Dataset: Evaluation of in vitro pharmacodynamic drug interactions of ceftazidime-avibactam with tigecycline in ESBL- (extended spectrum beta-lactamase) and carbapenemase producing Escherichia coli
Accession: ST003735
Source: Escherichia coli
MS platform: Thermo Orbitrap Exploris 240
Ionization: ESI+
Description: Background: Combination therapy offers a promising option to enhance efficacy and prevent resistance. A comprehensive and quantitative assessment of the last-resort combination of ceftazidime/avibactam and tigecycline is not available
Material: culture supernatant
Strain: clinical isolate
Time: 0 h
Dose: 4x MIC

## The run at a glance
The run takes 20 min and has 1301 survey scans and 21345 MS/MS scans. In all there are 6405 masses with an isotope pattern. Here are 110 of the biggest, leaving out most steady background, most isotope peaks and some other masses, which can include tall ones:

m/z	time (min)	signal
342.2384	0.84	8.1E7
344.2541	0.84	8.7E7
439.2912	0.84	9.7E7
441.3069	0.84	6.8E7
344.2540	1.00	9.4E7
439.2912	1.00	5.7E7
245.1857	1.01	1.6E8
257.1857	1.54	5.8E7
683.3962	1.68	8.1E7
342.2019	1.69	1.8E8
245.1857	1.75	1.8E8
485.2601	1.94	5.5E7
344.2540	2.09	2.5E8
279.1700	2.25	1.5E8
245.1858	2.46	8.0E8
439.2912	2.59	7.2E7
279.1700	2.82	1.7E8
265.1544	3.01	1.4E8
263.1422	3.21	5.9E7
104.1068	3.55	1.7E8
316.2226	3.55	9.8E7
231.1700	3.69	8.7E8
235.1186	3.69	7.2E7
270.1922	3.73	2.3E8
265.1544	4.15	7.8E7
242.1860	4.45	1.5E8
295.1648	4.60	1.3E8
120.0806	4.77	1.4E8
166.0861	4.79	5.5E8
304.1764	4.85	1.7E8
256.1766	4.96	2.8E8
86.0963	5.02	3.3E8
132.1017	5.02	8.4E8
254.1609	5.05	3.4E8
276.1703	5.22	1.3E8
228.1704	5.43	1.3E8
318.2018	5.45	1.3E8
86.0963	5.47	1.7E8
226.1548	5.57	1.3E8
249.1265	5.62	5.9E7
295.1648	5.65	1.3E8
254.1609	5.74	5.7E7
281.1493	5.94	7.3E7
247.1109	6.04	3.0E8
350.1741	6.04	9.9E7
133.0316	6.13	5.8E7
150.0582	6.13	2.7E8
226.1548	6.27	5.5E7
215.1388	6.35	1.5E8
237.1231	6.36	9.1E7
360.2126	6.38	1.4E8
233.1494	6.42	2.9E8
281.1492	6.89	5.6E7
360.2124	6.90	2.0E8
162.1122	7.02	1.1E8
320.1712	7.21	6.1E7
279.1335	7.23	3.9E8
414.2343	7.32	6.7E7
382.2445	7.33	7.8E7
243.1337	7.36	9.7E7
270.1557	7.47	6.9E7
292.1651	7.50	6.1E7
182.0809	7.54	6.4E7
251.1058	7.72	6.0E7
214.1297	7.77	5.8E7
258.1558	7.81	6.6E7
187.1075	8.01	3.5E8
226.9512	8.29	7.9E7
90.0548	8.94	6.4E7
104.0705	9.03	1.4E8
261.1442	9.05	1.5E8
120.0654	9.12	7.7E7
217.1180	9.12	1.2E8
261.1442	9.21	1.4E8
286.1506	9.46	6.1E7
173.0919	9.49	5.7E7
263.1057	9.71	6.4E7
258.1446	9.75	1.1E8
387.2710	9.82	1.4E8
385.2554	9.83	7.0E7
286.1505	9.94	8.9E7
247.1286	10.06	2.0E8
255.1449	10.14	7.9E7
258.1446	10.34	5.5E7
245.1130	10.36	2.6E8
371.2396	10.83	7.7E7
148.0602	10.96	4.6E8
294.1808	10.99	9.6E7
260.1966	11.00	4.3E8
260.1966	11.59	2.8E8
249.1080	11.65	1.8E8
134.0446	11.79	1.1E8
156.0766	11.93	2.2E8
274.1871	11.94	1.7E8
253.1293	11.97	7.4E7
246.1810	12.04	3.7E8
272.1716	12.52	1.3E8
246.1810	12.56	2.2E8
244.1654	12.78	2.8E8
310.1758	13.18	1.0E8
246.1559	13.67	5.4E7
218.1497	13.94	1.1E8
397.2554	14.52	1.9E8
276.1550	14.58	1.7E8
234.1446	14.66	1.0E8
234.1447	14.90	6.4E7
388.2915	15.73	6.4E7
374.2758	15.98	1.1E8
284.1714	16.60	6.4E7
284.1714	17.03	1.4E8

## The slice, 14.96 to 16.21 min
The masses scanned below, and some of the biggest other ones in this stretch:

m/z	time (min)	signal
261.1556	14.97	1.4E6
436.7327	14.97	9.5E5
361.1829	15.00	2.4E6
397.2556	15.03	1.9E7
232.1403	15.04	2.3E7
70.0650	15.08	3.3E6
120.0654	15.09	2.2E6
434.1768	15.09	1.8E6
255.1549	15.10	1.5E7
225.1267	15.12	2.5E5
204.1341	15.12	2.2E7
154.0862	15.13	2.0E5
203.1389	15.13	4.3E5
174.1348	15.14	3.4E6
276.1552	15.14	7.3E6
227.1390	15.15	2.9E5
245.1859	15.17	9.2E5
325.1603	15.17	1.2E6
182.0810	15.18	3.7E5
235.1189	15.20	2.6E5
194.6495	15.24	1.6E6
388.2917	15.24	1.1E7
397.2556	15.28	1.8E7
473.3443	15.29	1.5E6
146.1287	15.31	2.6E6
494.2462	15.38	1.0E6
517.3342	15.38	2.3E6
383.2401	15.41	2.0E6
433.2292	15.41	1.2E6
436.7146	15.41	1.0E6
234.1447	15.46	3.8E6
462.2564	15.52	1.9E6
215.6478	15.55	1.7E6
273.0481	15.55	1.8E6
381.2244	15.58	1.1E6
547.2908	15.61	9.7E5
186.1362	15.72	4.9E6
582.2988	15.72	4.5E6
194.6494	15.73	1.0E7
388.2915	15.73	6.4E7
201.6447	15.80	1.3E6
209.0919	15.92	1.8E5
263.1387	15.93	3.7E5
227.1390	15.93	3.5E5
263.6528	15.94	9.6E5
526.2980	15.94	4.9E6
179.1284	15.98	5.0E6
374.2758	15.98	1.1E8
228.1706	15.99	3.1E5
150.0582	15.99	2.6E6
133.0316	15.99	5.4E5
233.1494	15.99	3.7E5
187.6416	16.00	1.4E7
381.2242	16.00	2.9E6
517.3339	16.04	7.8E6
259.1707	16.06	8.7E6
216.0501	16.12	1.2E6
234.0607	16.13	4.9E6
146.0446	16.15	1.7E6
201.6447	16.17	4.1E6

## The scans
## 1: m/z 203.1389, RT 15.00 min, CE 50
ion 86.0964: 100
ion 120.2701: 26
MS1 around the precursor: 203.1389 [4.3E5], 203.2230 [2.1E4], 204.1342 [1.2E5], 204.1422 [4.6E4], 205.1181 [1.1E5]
C9H19N2O3+; most likely C9H18N2O3 as [M+H]+. No structure assigned. Likely class: Carboxylic acids and derivatives. This scan alone may not settle the call.
Peak assignments: 86.0964 = C5H12N+
Possible structures for C9H18N2O3 [M+H]+ (probability): 22% Ala-Ile, CCC(C)C(NC(=O)C(C)N)C(=O)O; 4% Ala-Leu, CC(C)CC(NC(=O)C(C)N)C(=O)O; 74% none of these

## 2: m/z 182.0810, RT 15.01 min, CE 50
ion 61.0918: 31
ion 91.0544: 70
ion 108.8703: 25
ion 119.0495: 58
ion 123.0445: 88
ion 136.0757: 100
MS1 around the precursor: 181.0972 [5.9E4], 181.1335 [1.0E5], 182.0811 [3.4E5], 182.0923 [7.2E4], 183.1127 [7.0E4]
[M+H]+ of C9H11NO3, probably Tyrosine, NC(Cc1ccc(O)cc1)C(=O)O.
Peak assignments: 91.0544 = C7H7+ benzyl/tropylium; 119.0495 = C8H7O+ (loss of CH5NO2); 123.0445 = C7H7O2+ (loss of C2H5NO); 136.0757 = C8H10NO+ tyrosine immonium
Possible structures for C9H11NO3 [M+H]+ (probability): 90% Tyrosine, NC(Cc1ccc(O)cc1)C(=O)O; 10% none of these

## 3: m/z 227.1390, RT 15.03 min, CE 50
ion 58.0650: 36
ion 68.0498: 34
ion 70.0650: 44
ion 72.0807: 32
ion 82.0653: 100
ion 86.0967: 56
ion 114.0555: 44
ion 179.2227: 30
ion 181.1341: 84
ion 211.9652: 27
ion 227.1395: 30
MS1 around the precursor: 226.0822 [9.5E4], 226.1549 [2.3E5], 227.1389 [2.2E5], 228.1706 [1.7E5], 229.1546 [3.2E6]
C11H19N2O3+; most likely C11H18N2O3 as [M+H]+. No structure assigned.
Peak assignments: 58.0650 = C3H8N+; 68.0498 = C4H6N+; 70.0650 = C4H8N+; 72.0807 = C4H10N+; 82.0653 = C5H8N+; 86.0967 = C5H12N+; 114.0555 = C5H8NO2+; 181.1341 = C10H17N2O+ (loss of CH2O2); 227.1395 = C11H19N2O3+ precursor
Possible structures for C11H18N2O3 [M+H]+ (probability): 10% CC(C)C(NC(=O)C1=NCCCC1)C(=O)O (in silico); 90% none of these

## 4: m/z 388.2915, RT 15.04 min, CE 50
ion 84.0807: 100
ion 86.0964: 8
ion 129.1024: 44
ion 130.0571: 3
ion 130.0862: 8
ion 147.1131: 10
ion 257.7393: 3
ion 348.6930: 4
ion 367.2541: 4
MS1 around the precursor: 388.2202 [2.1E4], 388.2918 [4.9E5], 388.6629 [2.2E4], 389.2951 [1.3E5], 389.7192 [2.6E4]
C18H38N5O4+; most likely C18H37N5O4 as [M+H]+. No structure assigned.
Peak assignments: 84.0807 = C5H10N+; 86.0964 = C5H12N+; 129.1024 = C6H13N2O+; 130.0862 = C6H12NO2+; 147.1131 = C6H15N2O2+
Possible structures for C18H37N5O4 [M+H]+ (probability): 13% lysylleucyllysine, CC(C)CC(NC(=O)C(N)CCCCN)C(=O)NC(CCCCN)C(=O)O; 4% leucyllysyllysine, CC(C)CC(N)C(=O)NC(CCCCN)C(=O)NC(CCCCN)C(=O)O; 4% lysylisoleucyllysine, CCC(C)C(NC(=O)C(N)CCCCN)C(=O)NC(CCCCN)C(=O)O; 79% none of these

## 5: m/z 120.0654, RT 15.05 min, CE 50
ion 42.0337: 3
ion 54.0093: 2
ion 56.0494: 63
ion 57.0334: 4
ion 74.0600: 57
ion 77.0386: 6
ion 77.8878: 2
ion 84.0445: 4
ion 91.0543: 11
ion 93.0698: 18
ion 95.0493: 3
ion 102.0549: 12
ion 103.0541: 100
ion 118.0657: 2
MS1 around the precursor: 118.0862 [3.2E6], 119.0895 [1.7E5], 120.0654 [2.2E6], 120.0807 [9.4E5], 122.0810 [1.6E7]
The ion is C4H10NO3+.
Peak assignments: 56.0494 = C3H6N+ (loss of CH2O2 + H2O); 57.0334 = C3H5O+ (loss of CH5NO2); 74.0600 = C3H8NO+ (loss of CH2O2); 102.0549 = C4H8NO2+ (loss of H2O)

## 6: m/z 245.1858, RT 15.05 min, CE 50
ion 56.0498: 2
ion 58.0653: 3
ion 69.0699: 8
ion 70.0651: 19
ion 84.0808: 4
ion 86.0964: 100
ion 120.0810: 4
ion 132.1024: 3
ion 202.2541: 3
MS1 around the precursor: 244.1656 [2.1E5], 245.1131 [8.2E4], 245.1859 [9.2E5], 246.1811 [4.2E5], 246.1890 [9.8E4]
Tentatively H-Leu-Ile-OH, CCC(C)C(NC(=O)C(N)CC(C)C)C(=O)O or a related isomer (C12H24N2O3, [M+H]+). Likely class: Carboxylic acids and derivatives.
Peak assignments: 69.0699 = C5H9+; 70.0651 = C4H8N+; 84.0808 = C5H10N+; 86.0964 = C5H12N+; 120.0810 = C8H10N+

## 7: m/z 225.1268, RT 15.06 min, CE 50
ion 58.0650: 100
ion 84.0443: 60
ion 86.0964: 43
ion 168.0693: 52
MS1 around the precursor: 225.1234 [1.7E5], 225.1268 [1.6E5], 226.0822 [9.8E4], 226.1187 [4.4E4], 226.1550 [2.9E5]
Ion formula probably C8H21N2O3S+. The spectrum may be mixed.
Peak assignments: 58.0650 = C3H8N+; 84.0443 = C4H6NO+; 86.0964 = C5H12N+; 168.0693 = C5H14NO3S+ (loss of C3H7N)
Possible structures for C8H21N2O3S [M]+ (probability): 24% 3-aminopropyl-dimethyl-(3-sulfopropyl)azanium, C[N+](C)(CCCN)CCCS(=O)(=O)O; 76% none of these

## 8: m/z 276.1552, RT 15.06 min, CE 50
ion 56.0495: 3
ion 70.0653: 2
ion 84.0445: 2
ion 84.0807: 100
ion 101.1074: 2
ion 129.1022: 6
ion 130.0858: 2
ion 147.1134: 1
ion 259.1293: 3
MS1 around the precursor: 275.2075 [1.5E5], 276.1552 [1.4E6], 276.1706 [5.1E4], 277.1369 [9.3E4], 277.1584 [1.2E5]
Tentatively lysylglutamic acid, NCCCCC(N)C(=O)NC(CCC(=O)O)C(=O)O or a related isomer (C11H21N3O5, [M+H]+).
Peak assignments: 84.0807 = C5H10N+; 129.1022 = C6H13N2O+

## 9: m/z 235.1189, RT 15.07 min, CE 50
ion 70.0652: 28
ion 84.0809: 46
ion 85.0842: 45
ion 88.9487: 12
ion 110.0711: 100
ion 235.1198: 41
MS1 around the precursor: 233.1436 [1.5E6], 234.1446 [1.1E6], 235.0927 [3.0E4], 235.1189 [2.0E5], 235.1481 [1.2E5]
[M+H]+ of C11H14N4O2, probably Cyclo(his-pro), O=C1C(Cc2cnc[nH]2)N=C(O)C2CCCN12. Likely class: Carboxylic acids and derivatives.
Peak assignments: 70.0652 = C4H8N+ pyrrolinium (proline/pyrrolidine immonium); 84.0809 = C5H10N+; 110.0711 = C5H8N3+ histidine immonium; 235.1198 = C11H15N4O2+ precursor
Possible structures for C11H14N4O2 [M+H]+ (probability): 88% Cyclo(his-pro), O=C1C(Cc2cnc[nH]2)N=C(O)C2CCCN12; 12% none of these

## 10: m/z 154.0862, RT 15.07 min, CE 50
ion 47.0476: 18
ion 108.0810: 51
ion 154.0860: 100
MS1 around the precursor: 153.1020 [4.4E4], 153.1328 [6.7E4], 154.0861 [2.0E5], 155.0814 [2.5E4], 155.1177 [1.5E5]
C8H12NO2+; most likely C8H11NO2 as [M+H]+. No structure assigned. This scan alone may not settle the call.
Peak assignments: 108.0810 = C7H10N+ (loss of CH2O2); 154.0860 = C8H12NO2+ precursor

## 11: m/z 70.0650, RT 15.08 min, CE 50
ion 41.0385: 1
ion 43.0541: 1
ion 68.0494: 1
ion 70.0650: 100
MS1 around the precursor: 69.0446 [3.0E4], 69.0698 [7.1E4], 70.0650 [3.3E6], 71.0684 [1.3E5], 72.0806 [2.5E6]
The ion is C4H8N+.
Peak assignments: 41.0385 = C3H5+ (loss of CH3N); 43.0541 = C3H7+ (loss of HCN); 70.0650 = C4H8N+ precursor

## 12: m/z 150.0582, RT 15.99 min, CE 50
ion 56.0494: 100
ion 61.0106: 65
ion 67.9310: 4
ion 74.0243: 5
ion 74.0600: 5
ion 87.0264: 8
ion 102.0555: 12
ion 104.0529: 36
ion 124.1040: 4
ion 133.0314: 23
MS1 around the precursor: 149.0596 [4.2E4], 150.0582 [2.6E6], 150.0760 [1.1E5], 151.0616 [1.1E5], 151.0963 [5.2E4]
Putatively Methionine (C5H11NO2S, [M+H]+): CSCCC(N)C(=O)O Isomers are not excluded.
Peak assignments: 56.0494 = C3H6N+ (loss of C2H6O2S); 61.0106 = C2H5S+ (loss of C3H7NO2); 74.0243 = C2H4NO2+ (loss of C3H8S); 74.0600 = C3H8NO+ (loss of C2H4OS); 87.0264 = C4H7S+ (loss of CH5NO2); 102.0555 = C4H8NO2+ (loss of CH4S); 104.0529 = C4H10NS+ (loss of CH2O2); 133.0314 = C5H9O2S+ (loss of NH3)

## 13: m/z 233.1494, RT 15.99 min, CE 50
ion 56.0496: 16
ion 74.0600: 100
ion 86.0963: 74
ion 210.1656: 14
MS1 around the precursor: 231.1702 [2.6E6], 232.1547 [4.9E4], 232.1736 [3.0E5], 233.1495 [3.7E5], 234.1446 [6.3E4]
C10H21N2O4+; most likely C10H20N2O4 as [M+H]+. No structure assigned.
Peak assignments: 56.0496 = C3H6N+; 74.0600 = C3H8NO+; 86.0963 = C5H12N+
Possible structures for C10H20N2O4 [M+H]+ (probability): 11% Threonylleucine, CC(C)CC(NC(=O)C(N)C(C)O)C(=O)O; 5% Thr-Ile, CCC(C)C(NC(=O)C(N)C(C)O)C(=O)O; 84% none of these

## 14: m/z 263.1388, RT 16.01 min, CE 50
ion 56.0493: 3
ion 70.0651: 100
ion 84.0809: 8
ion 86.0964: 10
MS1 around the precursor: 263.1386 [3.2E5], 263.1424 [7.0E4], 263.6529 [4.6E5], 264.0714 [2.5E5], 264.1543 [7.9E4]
C14H19N2O3+; most likely C14H18N2O3 as [M+H]+. No structure assigned.
Peak assignments: 70.0651 = C4H8N+; 84.0809 = C5H10N+; 86.0964 = C5H12N+
Possible structures for C14H18N2O3 [M+H]+ (probability): 16% Prolylyphenylalanine, O=C(O)C(Cc1ccccc1)NC(=O)C1CCCN1; 84% none of these

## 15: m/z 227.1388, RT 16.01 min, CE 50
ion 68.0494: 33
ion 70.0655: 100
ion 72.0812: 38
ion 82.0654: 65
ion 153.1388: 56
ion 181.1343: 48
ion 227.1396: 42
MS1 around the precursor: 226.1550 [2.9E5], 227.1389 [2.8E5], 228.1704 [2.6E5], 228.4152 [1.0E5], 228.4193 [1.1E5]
C11H19N2O3+; most likely C11H18N2O3 as [M+H]+. No structure assigned.
Peak assignments: 68.0494 = C4H6N+; 70.0655 = C4H8N+; 72.0812 = C4H10N+; 82.0654 = C5H8N+; 153.1388 = C9H17N2+ (loss of C2H2O3); 181.1343 = C10H17N2O+ (loss of CH2O2); 227.1396 = C11H19N2O3+ precursor
Possible structures for C11H18N2O3 [M+H]+ (probability): 12% cyclo(L-Leu-L-4-Hyp), CC(C)CC1NC(=O)C2CC(O)CN2C1=O; 10% CC(C)CC1NC(=O)C2C(O)CCN2C1=O; 7% CCC(C)C1NC(=O)C2C(O)CCN2C1=O; 4% CCC(C)C1NC(=O)C2CCC(O)N2C1=O; 4% Staphyloamide A, CCC(C)C1NC(=O)C2(O)CCCN2C1=O; 63% none of these

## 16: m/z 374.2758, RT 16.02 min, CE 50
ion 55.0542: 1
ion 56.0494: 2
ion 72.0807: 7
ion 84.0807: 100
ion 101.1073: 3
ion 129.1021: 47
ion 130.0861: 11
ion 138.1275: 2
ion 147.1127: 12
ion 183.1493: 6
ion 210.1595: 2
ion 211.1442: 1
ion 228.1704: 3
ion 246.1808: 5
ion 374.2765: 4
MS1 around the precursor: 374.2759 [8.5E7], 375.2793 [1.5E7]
Tentatively lysylvalyllysine, CC(C)C(NC(=O)C(N)CCCCN)C(=O)NC(CCCCN)C(=O)O or a related isomer (C17H35N5O4, [M+H]+).
Peak assignments: 72.0807 = C4H10N+; 84.0807 = C5H10N+; 129.1021 = C6H13N2O+; 130.0861 = C6H12NO2+; 147.1127 = C6H15N2O2+; 183.1493 = C10H19N2O+; 246.1808 = C11H24N3O3+; 374.2765 = C17H36N5O4+ precursor

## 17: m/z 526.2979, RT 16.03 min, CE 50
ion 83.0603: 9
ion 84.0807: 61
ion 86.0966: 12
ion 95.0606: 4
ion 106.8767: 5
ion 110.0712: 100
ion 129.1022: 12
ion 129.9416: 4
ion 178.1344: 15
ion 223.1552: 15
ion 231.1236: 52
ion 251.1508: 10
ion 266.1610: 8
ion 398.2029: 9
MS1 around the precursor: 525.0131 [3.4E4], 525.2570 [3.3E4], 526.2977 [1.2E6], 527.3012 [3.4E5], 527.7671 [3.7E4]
C23H40N7O7+; most likely C23H39N7O7 as [M+H]+. No structure assigned.
Peak assignments: 83.0603 = C4H7N2+; 84.0807 = C5H10N+; 86.0966 = C5H12N+; 95.0606 = C5H7N2+; 110.0712 = C5H8N3+; 129.1022 = C6H13N2O+; 178.1344 = C10H16N3+; 223.1552 = C11H19N4O+; 231.1236 = C12H15N4O+; 251.1508 = C12H19N4O2+; 266.1610 = C12H20N5O2+; 398.2029 = C17H28N5O6+
Possible structures for C23H39N7O7 [M+H]+ (probability): 9% CCC(C)C(NC(=O)C(Cc1cnc[nH]1)NC(=O)C(N)CCCCN)C(=O)NC(CCC(=O)O)C(=O)O (in silico); 8% CC(C)CC(NC(=O)C(Cc1cnc[nH]1)NC(=O)C(N)CCCCN)C(=O)NC(CCC(=O)O)C(=O)O (in silico); 83% none of these

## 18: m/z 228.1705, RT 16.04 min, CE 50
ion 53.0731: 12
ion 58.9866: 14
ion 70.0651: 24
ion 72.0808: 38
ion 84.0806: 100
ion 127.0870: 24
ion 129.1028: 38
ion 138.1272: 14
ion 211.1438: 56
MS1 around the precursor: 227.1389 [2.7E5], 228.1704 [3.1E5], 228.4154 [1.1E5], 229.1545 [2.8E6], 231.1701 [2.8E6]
The ion is C11H22N3O2+.
Peak assignments: 70.0651 = C4H8N+; 72.0808 = C4H10N+; 84.0806 = C5H10N+; 127.0870 = C6H11N2O+; 129.1028 = C6H13N2O+ (loss of C5H9NO); 138.1272 = C9H16N+ (loss of C2H6N2O2); 211.1438 = C11H19N2O2+ (loss of NH3)

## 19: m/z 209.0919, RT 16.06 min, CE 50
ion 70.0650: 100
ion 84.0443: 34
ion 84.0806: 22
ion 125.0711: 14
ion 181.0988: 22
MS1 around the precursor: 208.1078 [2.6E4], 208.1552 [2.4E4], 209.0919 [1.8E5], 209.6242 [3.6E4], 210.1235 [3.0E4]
The ion is C10H13N2O3+. Likely class: Carboxylic acids and derivatives.
Peak assignments: 70.0650 = C4H8N+; 84.0443 = C4H6NO+; 84.0806 = C5H10N+; 125.0711 = C6H9N2O+ (loss of C4H4O2)
Possible structures (probability): 21% 1,7-diazatricyclo[7.3.0.03,7]dodecane-2,6,8-trione, O=C1C2CCC(=O)N2C(=O)C2CCCN12 as [M+H]+; 10% Cyclo(Pro-Glu), O=C(O)CCC1NC(=O)C2CCCN2C1=O as [M+H-H2O]+; 6% PyroGlu-Pro, O=C1CCC(C(=O)N2CCCC2C(=O)O)N1 as [M+H-H2O]+; 63% none of these

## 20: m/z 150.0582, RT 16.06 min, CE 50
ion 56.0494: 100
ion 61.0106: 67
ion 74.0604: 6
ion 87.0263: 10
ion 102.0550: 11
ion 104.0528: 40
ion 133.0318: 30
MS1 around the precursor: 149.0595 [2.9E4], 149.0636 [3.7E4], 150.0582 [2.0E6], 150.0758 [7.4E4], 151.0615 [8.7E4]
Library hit: Methionine; C5H11NO2S; [M+H]+; CSCCC(N)C(=O)O.
Peak assignments: 56.0494 = C3H6N+ (loss of C2H6O2S); 61.0106 = C2H5S+ (loss of C3H7NO2); 74.0604 = C3H8NO+ (loss of C2H4OS); 87.0263 = C4H7S+ (loss of CH5NO2); 102.0550 = C4H8NO2+ (loss of CH4S); 104.0528 = C4H10NS+ (loss of CH2O2); 133.0318 = C5H9O2S+ (loss of NH3)

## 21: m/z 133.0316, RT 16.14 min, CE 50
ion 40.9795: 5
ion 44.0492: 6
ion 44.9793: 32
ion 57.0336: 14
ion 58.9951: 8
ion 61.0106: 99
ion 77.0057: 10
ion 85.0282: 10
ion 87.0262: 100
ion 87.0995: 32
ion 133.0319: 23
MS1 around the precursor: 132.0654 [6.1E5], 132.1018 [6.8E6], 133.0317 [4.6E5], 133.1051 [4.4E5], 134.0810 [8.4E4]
C5H9O2S+; most likely C5H8O2S as [M+H]+. No structure assigned. The spectrum may be mixed.
Peak assignments: 44.9793 = CHS+ (loss of C4H8O2); 57.0336 = C3H5O+ (loss of C2H4OS); 58.9951 = C2H3S+ (loss of C3H6O2); 61.0106 = C2H5S+ (loss of C3H4O2); 77.0057 = C2H5OS+ (loss of C3H4O); 85.0282 = C4H5O2+ (loss of CH4S); 87.0262 = C4H7S+ (loss of CH2O2); 133.0319 = C5H9O2S+ precursor
Possible structures for C5H8O2S [M+H]+ (probability): 19% 3-methylsulfanyloxolan-2-one, CSC1CCOC1=O; 81% none of these

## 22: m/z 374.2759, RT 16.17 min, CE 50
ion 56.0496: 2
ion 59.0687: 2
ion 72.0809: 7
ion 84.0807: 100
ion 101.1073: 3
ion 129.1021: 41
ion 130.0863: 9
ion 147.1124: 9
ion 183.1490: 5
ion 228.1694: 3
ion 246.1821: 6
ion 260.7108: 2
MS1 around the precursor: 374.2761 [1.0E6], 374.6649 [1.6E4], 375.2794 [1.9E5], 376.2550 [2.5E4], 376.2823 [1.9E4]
Tentatively lysylvalyllysine, CC(C)C(NC(=O)C(N)CCCCN)C(=O)NC(CCCCN)C(=O)O or a related isomer (C17H35N5O4, [M+H]+). Likely class: Polypeptides.
Peak assignments: 72.0809 = C4H10N+; 84.0807 = C5H10N+; 129.1021 = C6H13N2O+; 130.0863 = C6H12NO2+; 147.1124 = C6H15N2O2+; 183.1490 = C10H19N2O+

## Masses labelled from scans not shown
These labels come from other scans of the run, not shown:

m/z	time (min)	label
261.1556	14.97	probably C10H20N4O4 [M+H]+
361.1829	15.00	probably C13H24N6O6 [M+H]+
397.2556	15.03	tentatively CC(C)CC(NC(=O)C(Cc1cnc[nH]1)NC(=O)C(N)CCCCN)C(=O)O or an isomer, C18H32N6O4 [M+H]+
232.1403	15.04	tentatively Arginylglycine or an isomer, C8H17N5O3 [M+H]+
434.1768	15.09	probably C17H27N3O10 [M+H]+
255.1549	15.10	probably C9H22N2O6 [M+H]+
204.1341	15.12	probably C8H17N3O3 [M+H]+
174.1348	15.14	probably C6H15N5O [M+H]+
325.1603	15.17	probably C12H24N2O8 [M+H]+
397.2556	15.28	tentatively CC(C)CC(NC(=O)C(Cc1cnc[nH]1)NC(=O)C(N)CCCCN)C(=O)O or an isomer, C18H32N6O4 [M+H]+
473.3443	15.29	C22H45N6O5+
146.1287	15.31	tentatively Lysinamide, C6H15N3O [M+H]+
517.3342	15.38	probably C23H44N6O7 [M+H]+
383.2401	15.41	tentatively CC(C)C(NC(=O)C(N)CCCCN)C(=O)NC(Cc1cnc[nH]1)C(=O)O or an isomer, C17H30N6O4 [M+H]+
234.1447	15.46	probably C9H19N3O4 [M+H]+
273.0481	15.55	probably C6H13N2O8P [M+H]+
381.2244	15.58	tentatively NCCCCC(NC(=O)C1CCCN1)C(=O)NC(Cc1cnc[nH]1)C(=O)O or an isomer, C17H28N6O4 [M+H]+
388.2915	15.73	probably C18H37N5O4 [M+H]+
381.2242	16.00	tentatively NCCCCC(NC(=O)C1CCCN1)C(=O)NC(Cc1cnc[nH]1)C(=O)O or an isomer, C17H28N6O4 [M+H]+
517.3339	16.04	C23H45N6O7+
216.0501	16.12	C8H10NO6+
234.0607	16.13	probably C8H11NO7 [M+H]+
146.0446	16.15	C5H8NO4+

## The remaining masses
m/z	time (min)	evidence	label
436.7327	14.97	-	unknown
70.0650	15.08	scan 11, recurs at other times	C4H8N+ (perhaps background, or a peak's tail)
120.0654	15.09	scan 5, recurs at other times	C4H10NO3+ (perhaps background, or a peak's tail)
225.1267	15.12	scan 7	tentatively C8H21N2O3S+ (the spectrum may be mixed)
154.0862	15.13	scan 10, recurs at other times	probably C8H11NO2 [M+H]+ (perhaps background, or a peak's tail)
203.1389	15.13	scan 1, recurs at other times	probably C9H18N2O3 [M+H]+ (perhaps background, or a peak's tail)
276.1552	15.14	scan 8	tentatively lysylglutamic acid or an isomer, C11H21N3O5 [M+H]+
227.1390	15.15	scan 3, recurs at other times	probably C11H18N2O3 [M+H]+ (perhaps background, or a peak's tail)
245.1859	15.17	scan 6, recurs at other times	tentatively H-Leu-Ile-OH or an isomer, C12H24N2O3 [M+H]+ (perhaps background, or a peak's tail)
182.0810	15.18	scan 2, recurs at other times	likely Tyrosine, C9H11NO3 [M+H]+ (perhaps background, or a peak's tail)
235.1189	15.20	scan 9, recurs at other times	likely Cyclo(his-pro), C11H14N4O2 [M+H]+ (perhaps background, or a peak's tail)
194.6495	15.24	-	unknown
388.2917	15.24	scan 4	probably C18H37N5O4 [M+H]+
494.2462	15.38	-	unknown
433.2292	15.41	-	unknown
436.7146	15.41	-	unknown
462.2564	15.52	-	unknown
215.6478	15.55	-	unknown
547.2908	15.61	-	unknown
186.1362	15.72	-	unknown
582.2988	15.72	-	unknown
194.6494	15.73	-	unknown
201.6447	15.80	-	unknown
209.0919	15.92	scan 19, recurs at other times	C10H13N2O3+ (perhaps background, or a peak's tail)
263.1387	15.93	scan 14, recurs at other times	probably C14H18N2O3 [M+H]+ (perhaps background, or a peak's tail)
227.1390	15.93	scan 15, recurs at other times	probably C11H18N2O3 [M+H]+ (perhaps background, or a peak's tail)
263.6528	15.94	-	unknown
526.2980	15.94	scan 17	probably C23H39N7O7 [M+H]+
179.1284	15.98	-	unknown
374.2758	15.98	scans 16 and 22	tentatively lysylvalyllysine or an isomer, C17H35N5O4 [M+H]+
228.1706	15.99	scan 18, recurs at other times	C11H22N3O2+ (perhaps background, or a peak's tail)
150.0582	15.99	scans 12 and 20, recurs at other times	putatively Methionine, C5H11NO2S [M+H]+ (perhaps background, or a peak's tail)
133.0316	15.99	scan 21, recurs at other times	probably C5H8O2S [M+H]+ (the spectrum may be mixed) (perhaps background, or a peak's tail)
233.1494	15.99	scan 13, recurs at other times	probably C10H20N2O4 [M+H]+ (perhaps background, or a peak's tail)
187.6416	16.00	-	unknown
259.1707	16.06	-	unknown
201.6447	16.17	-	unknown